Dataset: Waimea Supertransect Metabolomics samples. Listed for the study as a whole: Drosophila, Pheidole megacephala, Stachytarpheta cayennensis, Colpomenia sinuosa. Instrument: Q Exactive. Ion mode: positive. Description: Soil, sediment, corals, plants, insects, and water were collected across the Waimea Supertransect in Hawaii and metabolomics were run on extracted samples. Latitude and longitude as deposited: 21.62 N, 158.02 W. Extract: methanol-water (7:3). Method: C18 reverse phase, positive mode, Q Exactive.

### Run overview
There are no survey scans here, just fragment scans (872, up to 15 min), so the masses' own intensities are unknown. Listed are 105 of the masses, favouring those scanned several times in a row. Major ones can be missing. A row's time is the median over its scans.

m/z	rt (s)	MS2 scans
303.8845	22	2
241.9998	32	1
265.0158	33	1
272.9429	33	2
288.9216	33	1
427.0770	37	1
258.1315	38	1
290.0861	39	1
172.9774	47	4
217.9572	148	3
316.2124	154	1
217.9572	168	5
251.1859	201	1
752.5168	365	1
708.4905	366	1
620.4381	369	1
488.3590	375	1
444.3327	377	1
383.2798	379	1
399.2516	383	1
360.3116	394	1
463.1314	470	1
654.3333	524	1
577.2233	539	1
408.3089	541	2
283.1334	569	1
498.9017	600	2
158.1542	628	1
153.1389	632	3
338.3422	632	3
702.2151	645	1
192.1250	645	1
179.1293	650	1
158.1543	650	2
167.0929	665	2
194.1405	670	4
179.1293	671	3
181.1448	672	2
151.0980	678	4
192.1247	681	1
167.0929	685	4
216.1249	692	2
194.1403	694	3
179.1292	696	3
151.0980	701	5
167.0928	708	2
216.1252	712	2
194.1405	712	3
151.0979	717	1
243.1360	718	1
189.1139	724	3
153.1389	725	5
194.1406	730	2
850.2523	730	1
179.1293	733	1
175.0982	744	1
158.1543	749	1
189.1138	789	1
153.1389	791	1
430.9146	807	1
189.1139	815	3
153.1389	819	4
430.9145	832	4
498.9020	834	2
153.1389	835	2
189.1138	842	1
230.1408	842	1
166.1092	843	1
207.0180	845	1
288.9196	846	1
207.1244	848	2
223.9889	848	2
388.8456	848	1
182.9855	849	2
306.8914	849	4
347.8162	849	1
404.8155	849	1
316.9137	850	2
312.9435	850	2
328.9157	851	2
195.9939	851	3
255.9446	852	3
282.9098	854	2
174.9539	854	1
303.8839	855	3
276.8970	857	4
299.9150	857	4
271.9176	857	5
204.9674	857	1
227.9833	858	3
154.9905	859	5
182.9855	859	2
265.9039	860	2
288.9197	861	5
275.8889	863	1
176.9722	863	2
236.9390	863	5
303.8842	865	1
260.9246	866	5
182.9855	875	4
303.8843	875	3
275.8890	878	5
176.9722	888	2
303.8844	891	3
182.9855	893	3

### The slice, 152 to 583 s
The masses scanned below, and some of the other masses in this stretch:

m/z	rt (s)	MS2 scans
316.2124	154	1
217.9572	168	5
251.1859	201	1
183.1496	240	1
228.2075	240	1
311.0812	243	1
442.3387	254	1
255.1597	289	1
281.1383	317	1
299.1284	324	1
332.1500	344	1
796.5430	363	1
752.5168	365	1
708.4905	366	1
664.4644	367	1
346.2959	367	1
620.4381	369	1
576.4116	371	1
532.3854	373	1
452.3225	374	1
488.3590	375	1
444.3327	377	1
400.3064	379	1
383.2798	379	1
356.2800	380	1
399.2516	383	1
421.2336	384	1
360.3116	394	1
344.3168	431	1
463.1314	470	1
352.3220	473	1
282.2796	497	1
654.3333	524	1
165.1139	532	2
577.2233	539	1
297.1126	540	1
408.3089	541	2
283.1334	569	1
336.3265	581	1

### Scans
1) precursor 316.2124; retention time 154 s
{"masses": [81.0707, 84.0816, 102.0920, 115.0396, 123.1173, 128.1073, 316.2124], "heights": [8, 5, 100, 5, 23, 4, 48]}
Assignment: Ion C16H30NO5+, likely [M+H]+ of C16H29NO5; structure open. Likely class: Fatty Acyls.
Fragment ions:
  81.0707 = C6H9+
  84.0816 = C5H10N+
  102.0920 = C5H12NO+
  115.0396 = C5H7O3+
  123.1173 = C9H15+
  316.2124 = C16H30NO5+ (precursor)
Chance of each structure for C16H29NO5 [M+H]+:
  COC(=O)CCC(=O)OCCN1C(C)(C)CC(O)CC1(C)C, p=11%
  CC1(C)CC(OC(=O)CCCC(=O)O)CC(C)(C)N1CCO (in silico), p=3%
  COC(=O)CCC(=O)OC1CC(C)(C)N(CCO)C(C)(C)C1 (in silico), p=3%
  none of these, p=83%

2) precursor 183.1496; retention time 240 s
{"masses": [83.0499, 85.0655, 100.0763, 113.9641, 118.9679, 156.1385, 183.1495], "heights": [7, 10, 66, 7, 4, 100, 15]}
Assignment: Composition C10H19N2O+; not identified further.
Fragment ions:
  83.0499 = C5H7O+
  85.0655 = C5H9O+
  100.0763 = C5H10NO+
  156.1385 = C9H18NO+
  183.1495 = C10H19N2O+ (precursor)

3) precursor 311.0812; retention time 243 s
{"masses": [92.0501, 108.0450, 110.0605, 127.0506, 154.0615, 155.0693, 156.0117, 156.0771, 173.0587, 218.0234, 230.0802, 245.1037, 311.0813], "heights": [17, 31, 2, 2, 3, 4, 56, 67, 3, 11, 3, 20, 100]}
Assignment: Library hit: Sulfadimethoxine; C12H14N4O4S; [M+H]+; COc1cc(NS(=O)(=O)c2ccc(N)cc2)nc(OC)n1. Belongs to Benzene and substituted derivatives.
Fragment ions:
  92.0501 = C6H6N+
  108.0450 = C6H6NO+
  110.0605 = C6H8NO+
  127.0506 = C5H7N2O2+
  154.0615 = C6H8N3O2+
  156.0117 = C6H6NO2S+
  156.0771 = C6H10N3O2+
  218.0234 = C6H8N3O4S+
  245.1037 = C12H13N4O2+
  311.0813 = C12H15N4O4S+ (precursor)

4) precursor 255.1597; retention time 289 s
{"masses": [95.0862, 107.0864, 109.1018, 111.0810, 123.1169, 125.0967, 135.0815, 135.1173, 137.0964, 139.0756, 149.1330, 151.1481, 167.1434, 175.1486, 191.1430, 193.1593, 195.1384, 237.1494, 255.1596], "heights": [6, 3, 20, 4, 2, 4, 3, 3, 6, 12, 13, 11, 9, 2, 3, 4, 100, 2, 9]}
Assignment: Composition C14H23O4+; not identified further.
Fragment ions:
  95.0862 = C7H11+
  109.1018 = C8H13+
  111.0810 = C7H11O+
  125.0967 = C8H13O+
  137.0964 = C9H13O+
  139.0756 = C8H11O2+
  149.1330 = C11H17+
  151.1481 = C11H19+
  167.1434 = C11H19O+
  193.1593 = C13H21O+
  195.1384 = C12H19O2+
  255.1596 = C14H23O4+ (precursor)

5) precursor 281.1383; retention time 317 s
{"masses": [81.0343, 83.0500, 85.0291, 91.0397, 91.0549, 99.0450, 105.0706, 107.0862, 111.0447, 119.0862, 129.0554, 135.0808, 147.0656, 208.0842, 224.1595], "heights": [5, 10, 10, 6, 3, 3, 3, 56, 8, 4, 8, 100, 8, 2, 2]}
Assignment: Composition C15H21O5+; not identified further.
Fragment ions:
  81.0343 = C5H5O+
  83.0500 = C5H7O+
  85.0291 = C4H5O2+
  91.0397 = C3H7O3+
  107.0862 = C8H11+
  111.0447 = C6H7O2+
  119.0862 = C9H11+
  129.0554 = C6H9O3+
  135.0808 = C9H11O+
  147.0656 = C6H11O4+
Chance of each structure for C15H22O6 [M+H-H2O]+:
  Cc1ccc(C2OC(CO)C(O)C(C(O)CO)O2)cc1C, p=9%
  Cc1ccc(C2OCC(O)C(C(O)C(O)CO)O2)c(C)c1, p=5%
  none of these, p=86%

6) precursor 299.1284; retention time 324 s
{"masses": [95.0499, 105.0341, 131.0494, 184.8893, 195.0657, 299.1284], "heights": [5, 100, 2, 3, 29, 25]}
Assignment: Ion C18H19O4+, likely [M+H]+ of C18H18O4; structure open.
Fragment ions:
  95.0499 = C6H7O+
  105.0341 = C7H5O+
  195.0657 = C10H11O4+
  299.1284 = C18H19O4+ (precursor)
Chance of each structure for C18H18O4 [M+H]+:
  4-benzoyloxybutyl benzoate, O=C(OCCCCOC(=O)c1ccccc1)c1ccccc1, p=11%
  1-phenyl-3-(2,3,4-trimethoxyphenyl)prop-2-en-1-one, COc1ccc(C=CC(=O)c2ccccc2)c(OC)c1OC, p=4%
  none of these, p=85%

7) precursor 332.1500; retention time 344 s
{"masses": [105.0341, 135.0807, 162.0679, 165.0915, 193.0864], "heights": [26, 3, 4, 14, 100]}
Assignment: Ion C18H22NO5+, likely [M+NH4]+ of C18H18O5; structure open.
Fragment ions:
  105.0341 = C7H5O+
  165.0915 = C10H13O2+
  193.0864 = C11H13O3+

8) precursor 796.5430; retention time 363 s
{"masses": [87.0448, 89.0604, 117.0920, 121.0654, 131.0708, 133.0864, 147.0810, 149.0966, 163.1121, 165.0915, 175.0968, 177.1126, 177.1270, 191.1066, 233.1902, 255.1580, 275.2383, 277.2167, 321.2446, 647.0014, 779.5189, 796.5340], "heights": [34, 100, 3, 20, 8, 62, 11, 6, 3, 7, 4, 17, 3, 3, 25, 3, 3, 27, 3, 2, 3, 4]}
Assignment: Ion C40H78NO14+, likely [M+NH4]+ of C40H74O14; structure open. Likely class: Benzene and substituted derivatives.
Fragment ions:
  87.0448 = C4H7O2+
  89.0604 = C4H9O2+
  121.0654 = C8H9O+
  131.0708 = C6H11O3+
  133.0864 = C6H13O3+
  147.0810 = C10H11O+
  149.0966 = C10H13O+
  165.0915 = C10H13O2+
  177.1126 = C8H17O4+
  233.1902 = C16H25O+
  277.2167 = C18H29O2+
Chance of each structure for C40H74O14 [M+NH4]+:
  Triton X-100.13, CC(C)(C)CC(C)(C)c1ccc(OCCOCCOCCOCCOCCOCCOCCOCCOCCOCCOCCOCCOCCO)cc1, p=48%
  CCCCCCCCc1ccc(OCCOCCOCCOCCOCCOCCOCCOCCOCCOCCOCCOCCOCCO)cc1, p=15%
  none of these, p=37%

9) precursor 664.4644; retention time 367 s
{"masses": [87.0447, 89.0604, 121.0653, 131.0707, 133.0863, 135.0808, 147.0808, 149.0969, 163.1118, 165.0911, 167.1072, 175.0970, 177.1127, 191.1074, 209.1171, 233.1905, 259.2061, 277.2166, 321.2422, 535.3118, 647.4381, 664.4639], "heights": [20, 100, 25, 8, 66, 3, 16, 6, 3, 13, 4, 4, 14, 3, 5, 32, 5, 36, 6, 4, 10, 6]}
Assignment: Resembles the [M+NH4]+ spectrum of Nonoxynol-9 (CCCCCCCCCc1ccc(OCCOCCOCCOCCOCCOCCOCCOCCOCCO)cc1, m/z 634.4525); the precursor differs by +CH2O. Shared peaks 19, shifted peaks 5. That gives C34H62O11 ([M+NH4]+). The formula is firmer than the structure.
Fragment ions:
  87.0447 = C4H7O2+
  89.0604 = C4H9O2+
  121.0653 = C8H9O+
  131.0707 = C6H11O3+
  133.0863 = C6H13O3+
  135.0808 = C9H11O+
  147.0808 = C10H11O+
  149.0969 = C10H13O+
  163.1118 = C11H15O+
  165.0911 = C10H13O2+
  175.0970 = C8H15O4+
  177.1127 = C8H17O4+
  191.1074 = C12H15O2+
  277.2166 = C18H29O2+
  647.4381 = C34H63O11+
  664.4639 = C34H66NO11+ (precursor)

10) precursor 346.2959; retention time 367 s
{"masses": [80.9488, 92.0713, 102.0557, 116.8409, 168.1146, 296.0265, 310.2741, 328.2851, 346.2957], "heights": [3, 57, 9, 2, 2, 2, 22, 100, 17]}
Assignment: Ion C19H40NO4+, likely [M+H]+ of C19H39NO4; structure open.
Fragment ions:
  92.0713 = C3H10NO2+
  102.0557 = C4H8NO2+
  328.2851 = C19H38NO3+
  346.2957 = C19H40NO4+ (precursor)
Chance of each structure for C19H39NO4 [M+H]+:
  CCCCCCCCCCCCCCC(O)C(=O)NC(CO)CO (in silico), p=14%
  none of these, p=86%

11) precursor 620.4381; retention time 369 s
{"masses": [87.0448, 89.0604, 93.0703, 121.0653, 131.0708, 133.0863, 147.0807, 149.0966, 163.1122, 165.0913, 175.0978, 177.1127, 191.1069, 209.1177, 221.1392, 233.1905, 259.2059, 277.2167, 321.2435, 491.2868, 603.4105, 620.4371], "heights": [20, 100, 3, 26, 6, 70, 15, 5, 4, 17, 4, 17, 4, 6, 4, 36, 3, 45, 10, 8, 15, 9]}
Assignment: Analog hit: Nonoxynol-9 | CCCCCCCCCc1ccc(OCCOCCOCCOCCOCCOCCOCCOCCOCCO)cc1 | [M+NH4]+ | delta -14.0157 | -CH2. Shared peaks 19, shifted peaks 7. Ion C32H62NO10+, neutral C32H58O10. Reads as one CH2 fewer (demethylated form or lower homolog). Treat the relationship as a lead only.
Fragment ions:
  87.0448 = C4H7O2+
  89.0604 = C4H9O2+
  93.0703 = C7H9+
  121.0653 = C8H9O+
  131.0708 = C6H11O3+
  133.0863 = C6H13O3+
  147.0807 = C10H11O+
  149.0966 = C10H13O+
  163.1122 = C11H15O+
  165.0913 = C10H13O2+
  175.0978 = C8H15O4+
  177.1127 = C8H17O4+
  191.1069 = C12H15O2+
  209.1177 = C12H17O3+
  221.1392 = C10H21O5+
  233.1905 = C16H25O+
  259.2059 = C18H27O+
  277.2167 = C18H29O2+
  321.2435 = C20H33O3+
  491.2868 = C24H43O10+
  620.4371 = C32H62NO10+ (precursor)

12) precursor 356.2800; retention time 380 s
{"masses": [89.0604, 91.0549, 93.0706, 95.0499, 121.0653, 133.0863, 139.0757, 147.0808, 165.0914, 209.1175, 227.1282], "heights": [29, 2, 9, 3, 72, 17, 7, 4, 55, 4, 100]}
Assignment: Composition C20H38NO4+; not identified further. Likely class: Benzene and substituted derivatives.
Fragment ions:
  93.0706 = C7H9+
  121.0653 = C8H9O+
  139.0757 = C8H11O2+
  147.0808 = C10H11O+
  165.0914 = C10H13O2+
  227.1282 = C12H19O4+

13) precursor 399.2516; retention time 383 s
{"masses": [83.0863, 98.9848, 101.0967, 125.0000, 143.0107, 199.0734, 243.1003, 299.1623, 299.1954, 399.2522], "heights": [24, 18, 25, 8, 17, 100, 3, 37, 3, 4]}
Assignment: [M+H]+, C18H39O7P, CCCCOCCOP(=O)(OCCOCCCC)OCCOCCCC, Tri(butoxyethyl)phosphate [level 2]. Class: Organic acids and derivatives / Organic phosphoric acids and derivatives.
Fragment ions:
  83.0863 = C6H11+
  98.9848 = H4O4P+
  101.0967 = C6H13O+
  125.0000 = C2H6O4P+
  143.0107 = C2H8O5P+
  199.0734 = C6H16O5P+
  243.1003 = C8H20O6P+
  299.1623 = C12H28O6P+
  399.2522 = C18H40O7P+ (precursor)

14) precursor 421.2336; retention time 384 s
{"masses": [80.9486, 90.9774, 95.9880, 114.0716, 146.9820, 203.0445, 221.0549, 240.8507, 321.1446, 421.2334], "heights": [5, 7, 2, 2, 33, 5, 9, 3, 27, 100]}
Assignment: Comes out with scan 13, and the two masses fit one molecule, C18H39O7P, as [M+H]+ there and [M+Na]+ here. So this ion is probably C18H39NaO7P+.
Fragment ions:
  146.9820 = C2H5NaO4P+
  203.0445 = C6H13NaO4P+
  321.1446 = C12H27NaO6P+
  421.2334 = C18H39NaO7P+ (precursor)
Chance of each structure for C18H39O7P [M+Na]+:
  Tri(butoxyethyl)phosphate, CCCCOCCOP(=O)(OCCOCCCC)OCCOCCCC, p=17%
  none of these, p=83%

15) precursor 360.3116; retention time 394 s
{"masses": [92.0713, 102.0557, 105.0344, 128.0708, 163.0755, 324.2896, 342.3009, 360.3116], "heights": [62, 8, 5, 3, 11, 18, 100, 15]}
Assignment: Ion C20H42NO4+, likely [M+H]+ of C20H41NO4; structure open.
Fragment ions:
  92.0713 = C3H10NO2+
  102.0557 = C4H8NO2+
  105.0344 = C7H5O+
  342.3009 = C20H40NO3+
  360.3116 = C20H42NO4+ (precursor)

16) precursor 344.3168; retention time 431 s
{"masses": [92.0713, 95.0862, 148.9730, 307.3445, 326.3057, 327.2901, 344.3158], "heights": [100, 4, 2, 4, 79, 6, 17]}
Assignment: Ion C20H42NO3+, likely [M+H]+ of C20H41NO3; structure open.
Fragment ions:
  92.0713 = C3H10NO2+
  95.0862 = C7H11+
  327.2901 = C20H39O3+
  344.3158 = C20H42NO3+ (precursor)

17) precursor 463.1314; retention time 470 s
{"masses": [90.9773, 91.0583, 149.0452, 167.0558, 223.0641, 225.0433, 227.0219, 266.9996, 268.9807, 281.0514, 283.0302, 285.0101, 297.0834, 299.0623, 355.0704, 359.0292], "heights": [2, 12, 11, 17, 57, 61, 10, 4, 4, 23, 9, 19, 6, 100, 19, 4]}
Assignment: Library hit: CC1CN(c2ccc(OC(F)(F)F)cc2)CC(C)N1S(=O)(=O)c1cccc2c1CC(C(=O)O)C2; C23H25F3N2O5S; [M+H-2H2O]+.
Fragment ions:
  91.0583 = C4H11S+
  281.0514 = C16H11NO2S+•
  297.0834 = C20H10FN2+
  299.0623 = C16H13NO3S+•
  355.0704 = C19H10F3N2O2+

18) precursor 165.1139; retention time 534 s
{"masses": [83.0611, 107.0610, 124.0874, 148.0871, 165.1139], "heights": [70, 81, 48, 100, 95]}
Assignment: Composition C8H13N4+; not identified further.
Fragment ions:
  83.0611 = C4H7N2+
  107.0610 = C6H7N2+
  124.0874 = C6H10N3+
  148.0871 = C8H10N3+
  165.1139 = C8H13N4+ (precursor)

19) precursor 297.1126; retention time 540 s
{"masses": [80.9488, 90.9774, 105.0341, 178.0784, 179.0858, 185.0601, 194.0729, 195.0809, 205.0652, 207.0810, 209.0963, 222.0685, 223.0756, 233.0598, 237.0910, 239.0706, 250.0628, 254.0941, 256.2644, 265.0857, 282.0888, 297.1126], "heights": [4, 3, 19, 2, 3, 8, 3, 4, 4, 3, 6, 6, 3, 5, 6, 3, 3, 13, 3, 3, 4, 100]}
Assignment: Ion C18H17O4+, likely [M+H]+ of C18H16O4; structure open.
Fragment ions:
  105.0341 = C7H5O+
  178.0784 = C14H10+•
  179.0858 = C14H11+
  185.0601 = C12H9O2+
  194.0729 = C14H10O+•
  195.0809 = C14H11O+
  205.0652 = C15H9O+
  207.0810 = C15H11O+
  209.0963 = C15H13O+
  222.0685 = C15H10O2+•
  223.0756 = C15H11O2+
  233.0598 = C16H9O2+
  239.0706 = C15H11O3+
  250.0628 = C16H10O3+•
  254.0941 = C16H14O3+•
  297.1126 = C18H17O4+ (precursor)

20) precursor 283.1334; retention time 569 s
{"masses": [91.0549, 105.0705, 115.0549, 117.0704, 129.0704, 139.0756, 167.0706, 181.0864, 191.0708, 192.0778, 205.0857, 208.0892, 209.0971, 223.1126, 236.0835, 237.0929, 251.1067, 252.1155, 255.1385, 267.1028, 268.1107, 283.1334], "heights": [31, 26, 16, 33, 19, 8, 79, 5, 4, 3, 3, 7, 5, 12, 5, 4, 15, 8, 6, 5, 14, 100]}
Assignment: Composition C18H19O3+; not identified further.
Fragment ions:
  91.0549 = C7H7+
  105.0705 = C8H9+
  115.0549 = C9H7+
  117.0704 = C9H9+
  129.0704 = C10H9+
  139.0756 = C8H11O2+
  167.0706 = C9H11O3+
  181.0864 = C10H13O3+
  191.0708 = C11H11O3+
  209.0971 = C15H13O+
  223.1126 = C16H15O+
  237.0929 = C16H13O2+
  255.1385 = C17H19O2+
  267.1028 = C17H15O3+
  268.1107 = C17H16O3+•
  283.1334 = C18H19O3+ (precursor)

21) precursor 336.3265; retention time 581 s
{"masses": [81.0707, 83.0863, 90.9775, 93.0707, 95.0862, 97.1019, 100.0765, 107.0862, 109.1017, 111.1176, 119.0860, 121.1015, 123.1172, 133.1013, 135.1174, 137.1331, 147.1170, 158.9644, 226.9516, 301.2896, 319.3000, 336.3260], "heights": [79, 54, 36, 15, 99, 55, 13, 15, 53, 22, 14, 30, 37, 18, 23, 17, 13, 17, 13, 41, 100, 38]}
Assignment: Ion C22H42NO+, likely [M+H]+ of C22H41NO; structure open.
Fragment ions:
  81.0707 = C6H9+
  83.0863 = C6H11+
  93.0707 = C7H9+
  95.0862 = C7H11+
  97.1019 = C7H13+
  100.0765 = C5H10NO+
  107.0862 = C8H11+
  109.1017 = C8H13+
  111.1176 = C8H15+
  119.0860 = C9H11+
  121.1015 = C9H13+
  123.1172 = C9H15+
  133.1013 = C10H13+
  135.1174 = C10H15+
  137.1331 = C10H17+
  147.1170 = C11H15+
  301.2896 = C22H37+
  319.3000 = C22H39O+
  336.3260 = C22H42NO+ (precursor)

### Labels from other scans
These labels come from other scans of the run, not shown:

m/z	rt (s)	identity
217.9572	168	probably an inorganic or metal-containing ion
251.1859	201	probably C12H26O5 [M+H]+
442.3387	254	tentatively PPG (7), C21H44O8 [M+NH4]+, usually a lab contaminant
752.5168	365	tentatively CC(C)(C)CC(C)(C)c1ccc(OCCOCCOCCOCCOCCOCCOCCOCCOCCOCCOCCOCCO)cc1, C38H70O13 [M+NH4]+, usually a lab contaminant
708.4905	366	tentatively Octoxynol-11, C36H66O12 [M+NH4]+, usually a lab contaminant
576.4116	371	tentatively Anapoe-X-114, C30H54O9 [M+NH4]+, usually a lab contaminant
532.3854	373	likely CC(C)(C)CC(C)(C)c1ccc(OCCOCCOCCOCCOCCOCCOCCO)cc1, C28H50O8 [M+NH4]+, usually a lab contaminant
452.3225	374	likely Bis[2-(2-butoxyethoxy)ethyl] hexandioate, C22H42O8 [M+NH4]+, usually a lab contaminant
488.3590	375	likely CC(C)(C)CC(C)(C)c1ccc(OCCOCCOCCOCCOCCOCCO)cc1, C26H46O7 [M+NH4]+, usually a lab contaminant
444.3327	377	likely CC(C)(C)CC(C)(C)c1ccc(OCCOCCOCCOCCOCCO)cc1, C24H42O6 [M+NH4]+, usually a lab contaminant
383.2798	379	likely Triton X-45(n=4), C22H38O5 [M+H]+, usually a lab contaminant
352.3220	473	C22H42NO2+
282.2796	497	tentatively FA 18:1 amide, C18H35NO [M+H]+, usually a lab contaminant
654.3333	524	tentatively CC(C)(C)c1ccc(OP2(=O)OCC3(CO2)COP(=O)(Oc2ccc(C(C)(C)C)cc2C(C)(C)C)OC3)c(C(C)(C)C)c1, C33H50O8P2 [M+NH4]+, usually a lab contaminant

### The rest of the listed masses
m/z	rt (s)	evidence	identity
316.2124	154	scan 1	probably C16H29NO5 [M+H]+
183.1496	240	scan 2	C10H19N2O+
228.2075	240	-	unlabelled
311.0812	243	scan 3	putatively Sulfadimethoxine, C12H14N4O4S [M+H]+, often an added standard
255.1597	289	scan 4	C14H23O4+
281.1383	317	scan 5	C15H21O5+
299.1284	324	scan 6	probably C18H18O4 [M+H]+
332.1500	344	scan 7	probably C18H18O5 [M+NH4]+
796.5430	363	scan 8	probably C40H74O14 [M+NH4]+, in a PEG-type series, so probably a contaminant
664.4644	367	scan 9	probably C34H62O11 [M+NH4]+, in a PEG-type series, so probably a contaminant
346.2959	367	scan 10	probably C19H39NO4 [M+H]+
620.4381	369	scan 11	probably C32H58O10 [M+NH4]+, in a PEG-type series, so probably a contaminant
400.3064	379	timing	probably [M+NH4]+ of the molecule that gives 383.2798 (likely Triton X-45(n=4)), usually a lab contaminant
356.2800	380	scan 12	C20H38NO4+, in a PEG-type series, so probably a contaminant
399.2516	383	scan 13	putatively Tri(butoxyethyl)phosphate, C18H39O7P [M+H]+, usually a lab contaminant
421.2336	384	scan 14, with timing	probably [M+Na]+ of the molecule that gives 399.2516 (putatively Tri(butoxyethyl)phosphate), usually a lab contaminant
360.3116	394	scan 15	probably C20H41NO4 [M+H]+
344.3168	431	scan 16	probably C20H41NO3 [M+H]+
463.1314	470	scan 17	putatively CC1CN(c2ccc(OC(F)(F)F)cc2)CC(C)N1S(=O)(=O)c1cccc2c1CC(C(=O)O)C2, C23H25F3N2O5S [M+H-2H2O]+
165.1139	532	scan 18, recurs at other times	C8H13N4+ (perhaps background, or a peak's tail)
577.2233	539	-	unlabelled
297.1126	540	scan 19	probably C18H16O4 [M+H]+
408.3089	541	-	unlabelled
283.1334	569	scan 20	C18H19O3+
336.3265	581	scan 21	probably C22H41NO [M+H]+

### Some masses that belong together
- At 379 s, 2 masses probably come from one molecule, likely Triton X-45(n=4) (C22H38O5), usually a lab contaminant: 383.2798 [M+H]+ and 400.3064 [M+NH4]+.
- At 383 s, 2 masses probably come from one molecule, putatively Tri(butoxyethyl)phosphate (C18H39O7P), usually a lab contaminant: 399.2516 [M+H]+ and 421.2336 [M+Na]+.